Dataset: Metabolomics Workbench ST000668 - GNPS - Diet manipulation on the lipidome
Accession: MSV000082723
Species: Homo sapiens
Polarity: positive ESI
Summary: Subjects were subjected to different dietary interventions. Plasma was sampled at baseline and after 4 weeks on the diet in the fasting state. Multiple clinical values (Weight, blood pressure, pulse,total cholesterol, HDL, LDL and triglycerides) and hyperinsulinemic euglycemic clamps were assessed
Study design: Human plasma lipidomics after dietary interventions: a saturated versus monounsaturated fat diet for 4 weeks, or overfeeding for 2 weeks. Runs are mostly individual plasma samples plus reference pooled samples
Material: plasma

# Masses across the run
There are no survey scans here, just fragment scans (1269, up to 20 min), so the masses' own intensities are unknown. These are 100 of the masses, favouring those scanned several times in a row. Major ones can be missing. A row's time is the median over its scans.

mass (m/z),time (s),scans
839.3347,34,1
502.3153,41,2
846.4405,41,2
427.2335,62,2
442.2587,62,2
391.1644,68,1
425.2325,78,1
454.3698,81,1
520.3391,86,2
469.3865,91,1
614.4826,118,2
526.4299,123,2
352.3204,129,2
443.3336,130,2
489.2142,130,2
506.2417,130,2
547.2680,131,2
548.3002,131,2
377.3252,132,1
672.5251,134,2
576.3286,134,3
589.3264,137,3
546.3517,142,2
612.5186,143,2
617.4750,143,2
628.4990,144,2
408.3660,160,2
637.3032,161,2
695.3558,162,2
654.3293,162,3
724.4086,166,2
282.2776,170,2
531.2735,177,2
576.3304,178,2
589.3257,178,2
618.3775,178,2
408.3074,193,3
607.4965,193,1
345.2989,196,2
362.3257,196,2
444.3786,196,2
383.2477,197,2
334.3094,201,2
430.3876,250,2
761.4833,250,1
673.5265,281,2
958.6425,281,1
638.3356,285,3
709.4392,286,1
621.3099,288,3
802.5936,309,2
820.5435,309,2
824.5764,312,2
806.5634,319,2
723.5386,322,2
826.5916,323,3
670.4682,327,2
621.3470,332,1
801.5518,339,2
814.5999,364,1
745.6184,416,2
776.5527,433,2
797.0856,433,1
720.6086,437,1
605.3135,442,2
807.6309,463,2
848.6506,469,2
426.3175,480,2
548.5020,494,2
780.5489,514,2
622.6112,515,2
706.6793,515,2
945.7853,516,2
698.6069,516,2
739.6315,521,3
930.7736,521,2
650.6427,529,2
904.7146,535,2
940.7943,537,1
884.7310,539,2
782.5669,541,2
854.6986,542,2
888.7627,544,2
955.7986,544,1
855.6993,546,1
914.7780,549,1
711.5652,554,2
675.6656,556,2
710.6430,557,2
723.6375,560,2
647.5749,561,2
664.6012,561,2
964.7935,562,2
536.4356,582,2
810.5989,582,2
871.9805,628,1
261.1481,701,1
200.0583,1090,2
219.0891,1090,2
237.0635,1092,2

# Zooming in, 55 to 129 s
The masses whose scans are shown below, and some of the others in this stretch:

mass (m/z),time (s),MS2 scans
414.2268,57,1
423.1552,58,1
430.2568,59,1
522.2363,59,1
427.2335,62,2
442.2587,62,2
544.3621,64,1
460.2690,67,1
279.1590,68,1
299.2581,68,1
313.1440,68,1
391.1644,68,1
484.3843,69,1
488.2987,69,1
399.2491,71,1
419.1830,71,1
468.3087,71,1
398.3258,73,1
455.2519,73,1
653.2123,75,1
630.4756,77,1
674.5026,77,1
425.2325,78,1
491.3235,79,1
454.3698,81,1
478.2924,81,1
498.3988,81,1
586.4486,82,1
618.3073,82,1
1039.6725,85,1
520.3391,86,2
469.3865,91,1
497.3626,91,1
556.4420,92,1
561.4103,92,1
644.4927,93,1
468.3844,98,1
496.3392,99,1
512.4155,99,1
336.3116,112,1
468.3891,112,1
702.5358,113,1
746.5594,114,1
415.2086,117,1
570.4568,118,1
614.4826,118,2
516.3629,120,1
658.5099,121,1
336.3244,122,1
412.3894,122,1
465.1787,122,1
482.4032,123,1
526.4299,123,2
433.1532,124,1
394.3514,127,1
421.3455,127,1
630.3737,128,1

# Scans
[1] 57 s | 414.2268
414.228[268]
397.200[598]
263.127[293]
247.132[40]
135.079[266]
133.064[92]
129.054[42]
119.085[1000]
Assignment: Composition C24H32NO5+; not identified further. (p = 0.99).
Peak assignments:
- 414.228 C24H32NO5+ precursor
- 397.200 C24H29O5+ (NH3 lost)
- 263.127 C15H19O4+
- 247.132 C15H19O3+
- 135.079 C9H11O+
- 133.064 C9H9O+
- 129.054 C6H9O3+
- 119.085 C9H11+

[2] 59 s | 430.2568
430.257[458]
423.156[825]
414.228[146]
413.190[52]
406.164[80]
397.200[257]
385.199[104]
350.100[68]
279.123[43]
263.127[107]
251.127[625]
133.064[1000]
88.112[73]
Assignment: Precursor loses C2H7N to 385.199. Low-mass fragments fit 88.112 C5H14N+. No confident formula. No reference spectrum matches.

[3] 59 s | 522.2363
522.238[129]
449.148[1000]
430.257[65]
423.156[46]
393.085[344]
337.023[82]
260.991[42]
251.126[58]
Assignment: Ranked ion formulas (unconfirmed): C23H40NO10S+ 0.14. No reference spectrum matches.

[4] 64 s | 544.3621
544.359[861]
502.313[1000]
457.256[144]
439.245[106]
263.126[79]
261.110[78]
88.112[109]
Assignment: Precursor loses C3H6 to 502.313. Low-mass fragments fit 88.112 C5H14N+. No confident formula. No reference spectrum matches.

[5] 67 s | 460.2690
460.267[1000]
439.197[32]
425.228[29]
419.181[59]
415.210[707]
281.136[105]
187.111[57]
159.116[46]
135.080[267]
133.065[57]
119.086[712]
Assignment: Best ion formula, uncertain: C26H38NO6+. (p = 0.59).
Peak assignments:
- 460.267 C26H38NO6+ precursor
- 425.228 C26H33O5+ (H2O + NH3 lost)
- 415.210 C24H31O6+ (C2H7N lost)
- 281.136 C15H21O5+
- 187.111 C13H15O+
- 159.116 C12H15+
- 135.080 C9H11O+
- 133.065 C9H9O+
- 119.086 C9H11+

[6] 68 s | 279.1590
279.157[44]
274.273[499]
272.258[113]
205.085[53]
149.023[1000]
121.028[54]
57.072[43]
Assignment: C16H23O4+; most likely C16H22O4 as [M+H]+. No structure assigned. (p = 0.84). Likely class: Benzene and substituted derivatives.
Peak assignments:
- 279.157 C16H23O4+ precursor
- 205.085 C12H13O3+ (C4H10O lost)
- 149.023 C8H5O3+
- 121.028 C7H5O2+
Chance of each structure for C16H22O4 [M+H]+:
- Dibutyl phthalate, CCCCOC(=O)c1ccccc1C(=O)OCCCC (0.23)
- Diisobutyl phthalate, CC(C)COC(=O)c1ccccc1C(=O)OCC(C)C (0.07)
- Octyl hydrogen phthalate, CCCCCCCCOC(=O)c1ccccc1C(=O)O (0.05)
- Butyl isobutyl phthalate, CCCCOC(=O)c1ccccc1C(=O)OCC(C)C (0.04)
- 1-O-ethyl 2-O-(2-ethylbutyl) benzene-1,2-dicarboxylate, CCOC(=O)c1ccccc1C(=O)OCC(CC)CC (in silico) (0.03)
- not listed (0.58)

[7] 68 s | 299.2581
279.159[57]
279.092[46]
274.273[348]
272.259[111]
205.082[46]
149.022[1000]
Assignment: Best ion formula, uncertain: C18H35O3+. Another ion of the same compound would help confirm this.

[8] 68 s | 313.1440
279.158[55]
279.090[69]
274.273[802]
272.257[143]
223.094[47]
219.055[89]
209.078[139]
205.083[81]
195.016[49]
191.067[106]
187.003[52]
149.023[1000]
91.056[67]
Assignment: Composition C19H21O4+; not identified further. This scan alone may not settle the call. Much of the strong signal is not assigned to this ion.

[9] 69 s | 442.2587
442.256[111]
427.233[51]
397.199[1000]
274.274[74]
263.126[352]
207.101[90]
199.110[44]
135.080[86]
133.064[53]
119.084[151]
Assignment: Best ion formula, uncertain: C26H36NO5+. (p = 0.56).
Peak assignments:
- 442.256 C26H36NO5+ precursor
- 397.199 C24H29O5+ (C2H7N lost)
- 263.126 C15H19O4+
- 207.101 C12H15O3+
- 199.110 C14H15O+
- 135.080 C9H11O+
- 133.064 C9H9O+
- 119.084 C9H11+

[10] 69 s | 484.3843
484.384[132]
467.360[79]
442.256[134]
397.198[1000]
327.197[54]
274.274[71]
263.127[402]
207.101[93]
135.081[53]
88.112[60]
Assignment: Best ion formula, uncertain: C24H54NO8+. Much of the strong signal is not assigned to this ion.

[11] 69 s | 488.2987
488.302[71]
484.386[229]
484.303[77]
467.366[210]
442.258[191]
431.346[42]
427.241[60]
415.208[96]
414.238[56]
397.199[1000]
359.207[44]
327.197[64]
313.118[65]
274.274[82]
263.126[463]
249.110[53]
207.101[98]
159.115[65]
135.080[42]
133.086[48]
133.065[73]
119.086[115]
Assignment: Precursor loses C2H6O to 442.258. Low-mass fragments fit 119.086 C9H11+. No confident formula. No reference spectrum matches.

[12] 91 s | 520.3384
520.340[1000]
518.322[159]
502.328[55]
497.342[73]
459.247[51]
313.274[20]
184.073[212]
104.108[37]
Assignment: Tentatively the lipid LPC 18:2 (C26H50NO7P, [M+H]+).

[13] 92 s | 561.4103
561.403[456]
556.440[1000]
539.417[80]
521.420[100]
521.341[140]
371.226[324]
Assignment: Best ion formula, uncertain: C32H58NaO6+. Another ion of the same compound would help confirm this. Much of the strong signal is not assigned to this ion.

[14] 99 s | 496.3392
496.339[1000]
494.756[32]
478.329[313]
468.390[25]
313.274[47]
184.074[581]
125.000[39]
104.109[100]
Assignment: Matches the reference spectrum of LPC 16:0: C24H50NO7P, ion [M+H]+.
Peak assignments:
- 496.339 C24H51NO7P+ precursor
- 478.329 C24H49NO6P+ (H2O lost)
- 313.274 C19H37O3+
- 184.074 C5H15NO4P+
- 125.000 C2H6O4P+

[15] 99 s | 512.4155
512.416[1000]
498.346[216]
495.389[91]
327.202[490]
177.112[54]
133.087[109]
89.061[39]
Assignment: C26H58NO8+; most likely C26H54O8 as [M+NH4]+. No structure assigned. (p = 0.95). Likely class: Organooxygen compounds.
Peak assignments:
- 512.416 C26H58NO8+ precursor
- 495.389 C26H55O8+ (NH3 lost)
- 327.202 C14H31O8+
- 177.112 C8H17O4+
- 133.087 C6H13O3+
Chance of each structure for C26H54O8 [M+NH4]+:
- Dodecylheptaglycol, CCCCCCCCCCCCOCCOCCOCCOCCOCCOCCOCCO (0.18)
- CCCCCCCCCCC(C)OCCOCCOCCOCCOCCOCCOCCO (in silico) (0.07)
- CCCCCCCC(CCCC)OCCOCCOCCOCCOCCOCCOCCO (0.06)
- not listed (0.69)

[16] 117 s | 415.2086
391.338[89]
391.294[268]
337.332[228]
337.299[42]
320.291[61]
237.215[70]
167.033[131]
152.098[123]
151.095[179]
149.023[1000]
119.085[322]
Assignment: Best ion formula, uncertain: C22H32NaO6+. (p = 0.74).
Peak assignments:
- 167.033 C8H7O4+
- 151.095 C6H15O4+
- 149.023 C8H5O3+
- 119.085 C9H11+

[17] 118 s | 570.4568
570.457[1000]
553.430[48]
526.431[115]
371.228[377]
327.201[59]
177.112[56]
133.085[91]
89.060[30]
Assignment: C29H64NO9+; most likely C29H60O9 as [M+NH4]+. No structure assigned. (p = 0.94).
Peak assignments:
- 570.457 C29H64NO9+ precursor
- 553.430 C29H61O9+ (NH3 lost)
- 371.228 C16H35O9+
- 327.201 C14H31O8+
- 177.112 C8H17O4+
- 133.085 C6H13O3+
- 89.060 C4H9O2+
Chance of each structure for C29H60O9 [M+NH4]+:
- CCCCCCCCCCCC(C)OCCOCCOCCOCCOCCOCCOCCOCCO (0.23)
- CCCCCCCCCCCCCOCCOCCOCCOCCOCCOCCOCCOCCO (0.06)
- CCCCCCC(CCCCCC)OCCOCCOCCOCCOCCOCCOCCOCCO (in silico) (0.03)
- not listed (0.68)

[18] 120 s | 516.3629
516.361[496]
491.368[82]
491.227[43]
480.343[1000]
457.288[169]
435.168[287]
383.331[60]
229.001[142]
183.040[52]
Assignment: Precursor loses 2 H2O to 480.343, C3H9N to 457.288. No confident formula. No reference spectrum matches.

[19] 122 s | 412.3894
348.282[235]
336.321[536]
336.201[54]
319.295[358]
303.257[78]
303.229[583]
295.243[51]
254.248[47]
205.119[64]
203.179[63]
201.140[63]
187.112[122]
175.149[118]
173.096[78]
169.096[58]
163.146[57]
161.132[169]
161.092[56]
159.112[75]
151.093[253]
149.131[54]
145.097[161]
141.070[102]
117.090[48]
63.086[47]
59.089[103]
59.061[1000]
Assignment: Low-mass fragments fit 161.132 C12H17+, 141.070 C11H9+, 59.061 C2H7N2+. No confident formula. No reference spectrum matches.

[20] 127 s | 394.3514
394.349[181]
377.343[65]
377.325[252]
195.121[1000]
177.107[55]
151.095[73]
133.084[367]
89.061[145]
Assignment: Best ion formula, uncertain: C21H48NO5+. This scan alone may not settle the call. (p = 0.65).
Peak assignments:
- 394.349 C21H48NO5+ precursor
- 377.325 C21H45O5+ (NH3 lost)
- 195.121 C8H19O5+
Chance of each structure for C21H44O5 [M+NH4]+:
- 2-[2-[2-(2-tridecoxyethoxy)ethoxy]ethoxy]ethanol, CCCCCCCCCCCCCOCCOCCOCCOCCO (0.11)
- not listed (0.89)

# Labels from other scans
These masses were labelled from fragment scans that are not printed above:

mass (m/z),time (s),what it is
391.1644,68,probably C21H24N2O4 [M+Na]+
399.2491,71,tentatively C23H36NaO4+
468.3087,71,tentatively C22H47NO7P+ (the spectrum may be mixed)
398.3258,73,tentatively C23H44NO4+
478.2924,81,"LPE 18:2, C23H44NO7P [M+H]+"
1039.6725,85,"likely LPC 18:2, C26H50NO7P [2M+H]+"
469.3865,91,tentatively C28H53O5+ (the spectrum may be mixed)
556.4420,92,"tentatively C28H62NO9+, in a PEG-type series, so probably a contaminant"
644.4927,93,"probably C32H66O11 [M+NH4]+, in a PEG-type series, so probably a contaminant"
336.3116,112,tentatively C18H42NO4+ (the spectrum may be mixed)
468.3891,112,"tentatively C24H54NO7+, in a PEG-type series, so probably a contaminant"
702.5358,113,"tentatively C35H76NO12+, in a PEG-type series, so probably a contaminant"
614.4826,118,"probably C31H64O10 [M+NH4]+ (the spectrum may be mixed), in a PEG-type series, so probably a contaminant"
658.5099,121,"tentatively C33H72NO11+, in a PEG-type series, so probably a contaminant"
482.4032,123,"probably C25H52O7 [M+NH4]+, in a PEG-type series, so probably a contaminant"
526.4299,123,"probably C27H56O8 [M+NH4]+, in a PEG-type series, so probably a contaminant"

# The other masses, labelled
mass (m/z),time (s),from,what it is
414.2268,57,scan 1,C24H32NO5+
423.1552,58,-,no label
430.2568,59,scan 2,no label
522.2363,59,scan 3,no label
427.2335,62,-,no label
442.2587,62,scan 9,tentatively C26H36NO5+
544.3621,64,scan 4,no label
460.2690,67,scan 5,tentatively C26H38NO6+
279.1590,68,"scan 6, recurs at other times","probably C16H22O4 [M+H]+ (perhaps background, or a peak's tail)"
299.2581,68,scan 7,tentatively C18H35O3+
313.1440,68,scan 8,probably C19H21O4+ (the spectrum may be mixed)
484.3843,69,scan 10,tentatively C24H54NO8+ (the spectrum may be mixed)
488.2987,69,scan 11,no label
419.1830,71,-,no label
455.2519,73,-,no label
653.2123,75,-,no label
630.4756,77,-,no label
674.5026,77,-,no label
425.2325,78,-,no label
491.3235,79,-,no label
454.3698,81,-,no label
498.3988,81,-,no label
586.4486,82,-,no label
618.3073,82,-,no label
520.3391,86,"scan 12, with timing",probably [M+H]+ of the molecule that gives 1039.6725 (likely LPC 18:2)
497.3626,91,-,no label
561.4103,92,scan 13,tentatively C32H58NaO6+ (the spectrum may be mixed)
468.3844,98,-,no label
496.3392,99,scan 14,"putatively LPC 16:0, C24H50NO7P [M+H]+"
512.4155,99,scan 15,"probably C26H54O8 [M+NH4]+, in a PEG-type series, so probably a contaminant"
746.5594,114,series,"probably an ethoxylated polymer, one of a series 44.026 Da apart in neutral mass"
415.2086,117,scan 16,tentatively C22H32NaO6+
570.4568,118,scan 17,"probably C29H60O9 [M+NH4]+, in a PEG-type series, so probably a contaminant"
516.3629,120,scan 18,no label
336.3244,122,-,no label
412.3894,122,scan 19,no label
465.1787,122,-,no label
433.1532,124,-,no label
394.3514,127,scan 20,"tentatively C21H48NO5+, in a PEG-type series, so probably a contaminant"
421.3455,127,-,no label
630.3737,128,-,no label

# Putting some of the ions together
- At 85 s, 2 masses probably come from one molecule, likely LPC 18:2 (C26H50NO7P): 1039.6725 [2M+H]+ and 520.3391 [M+H]+.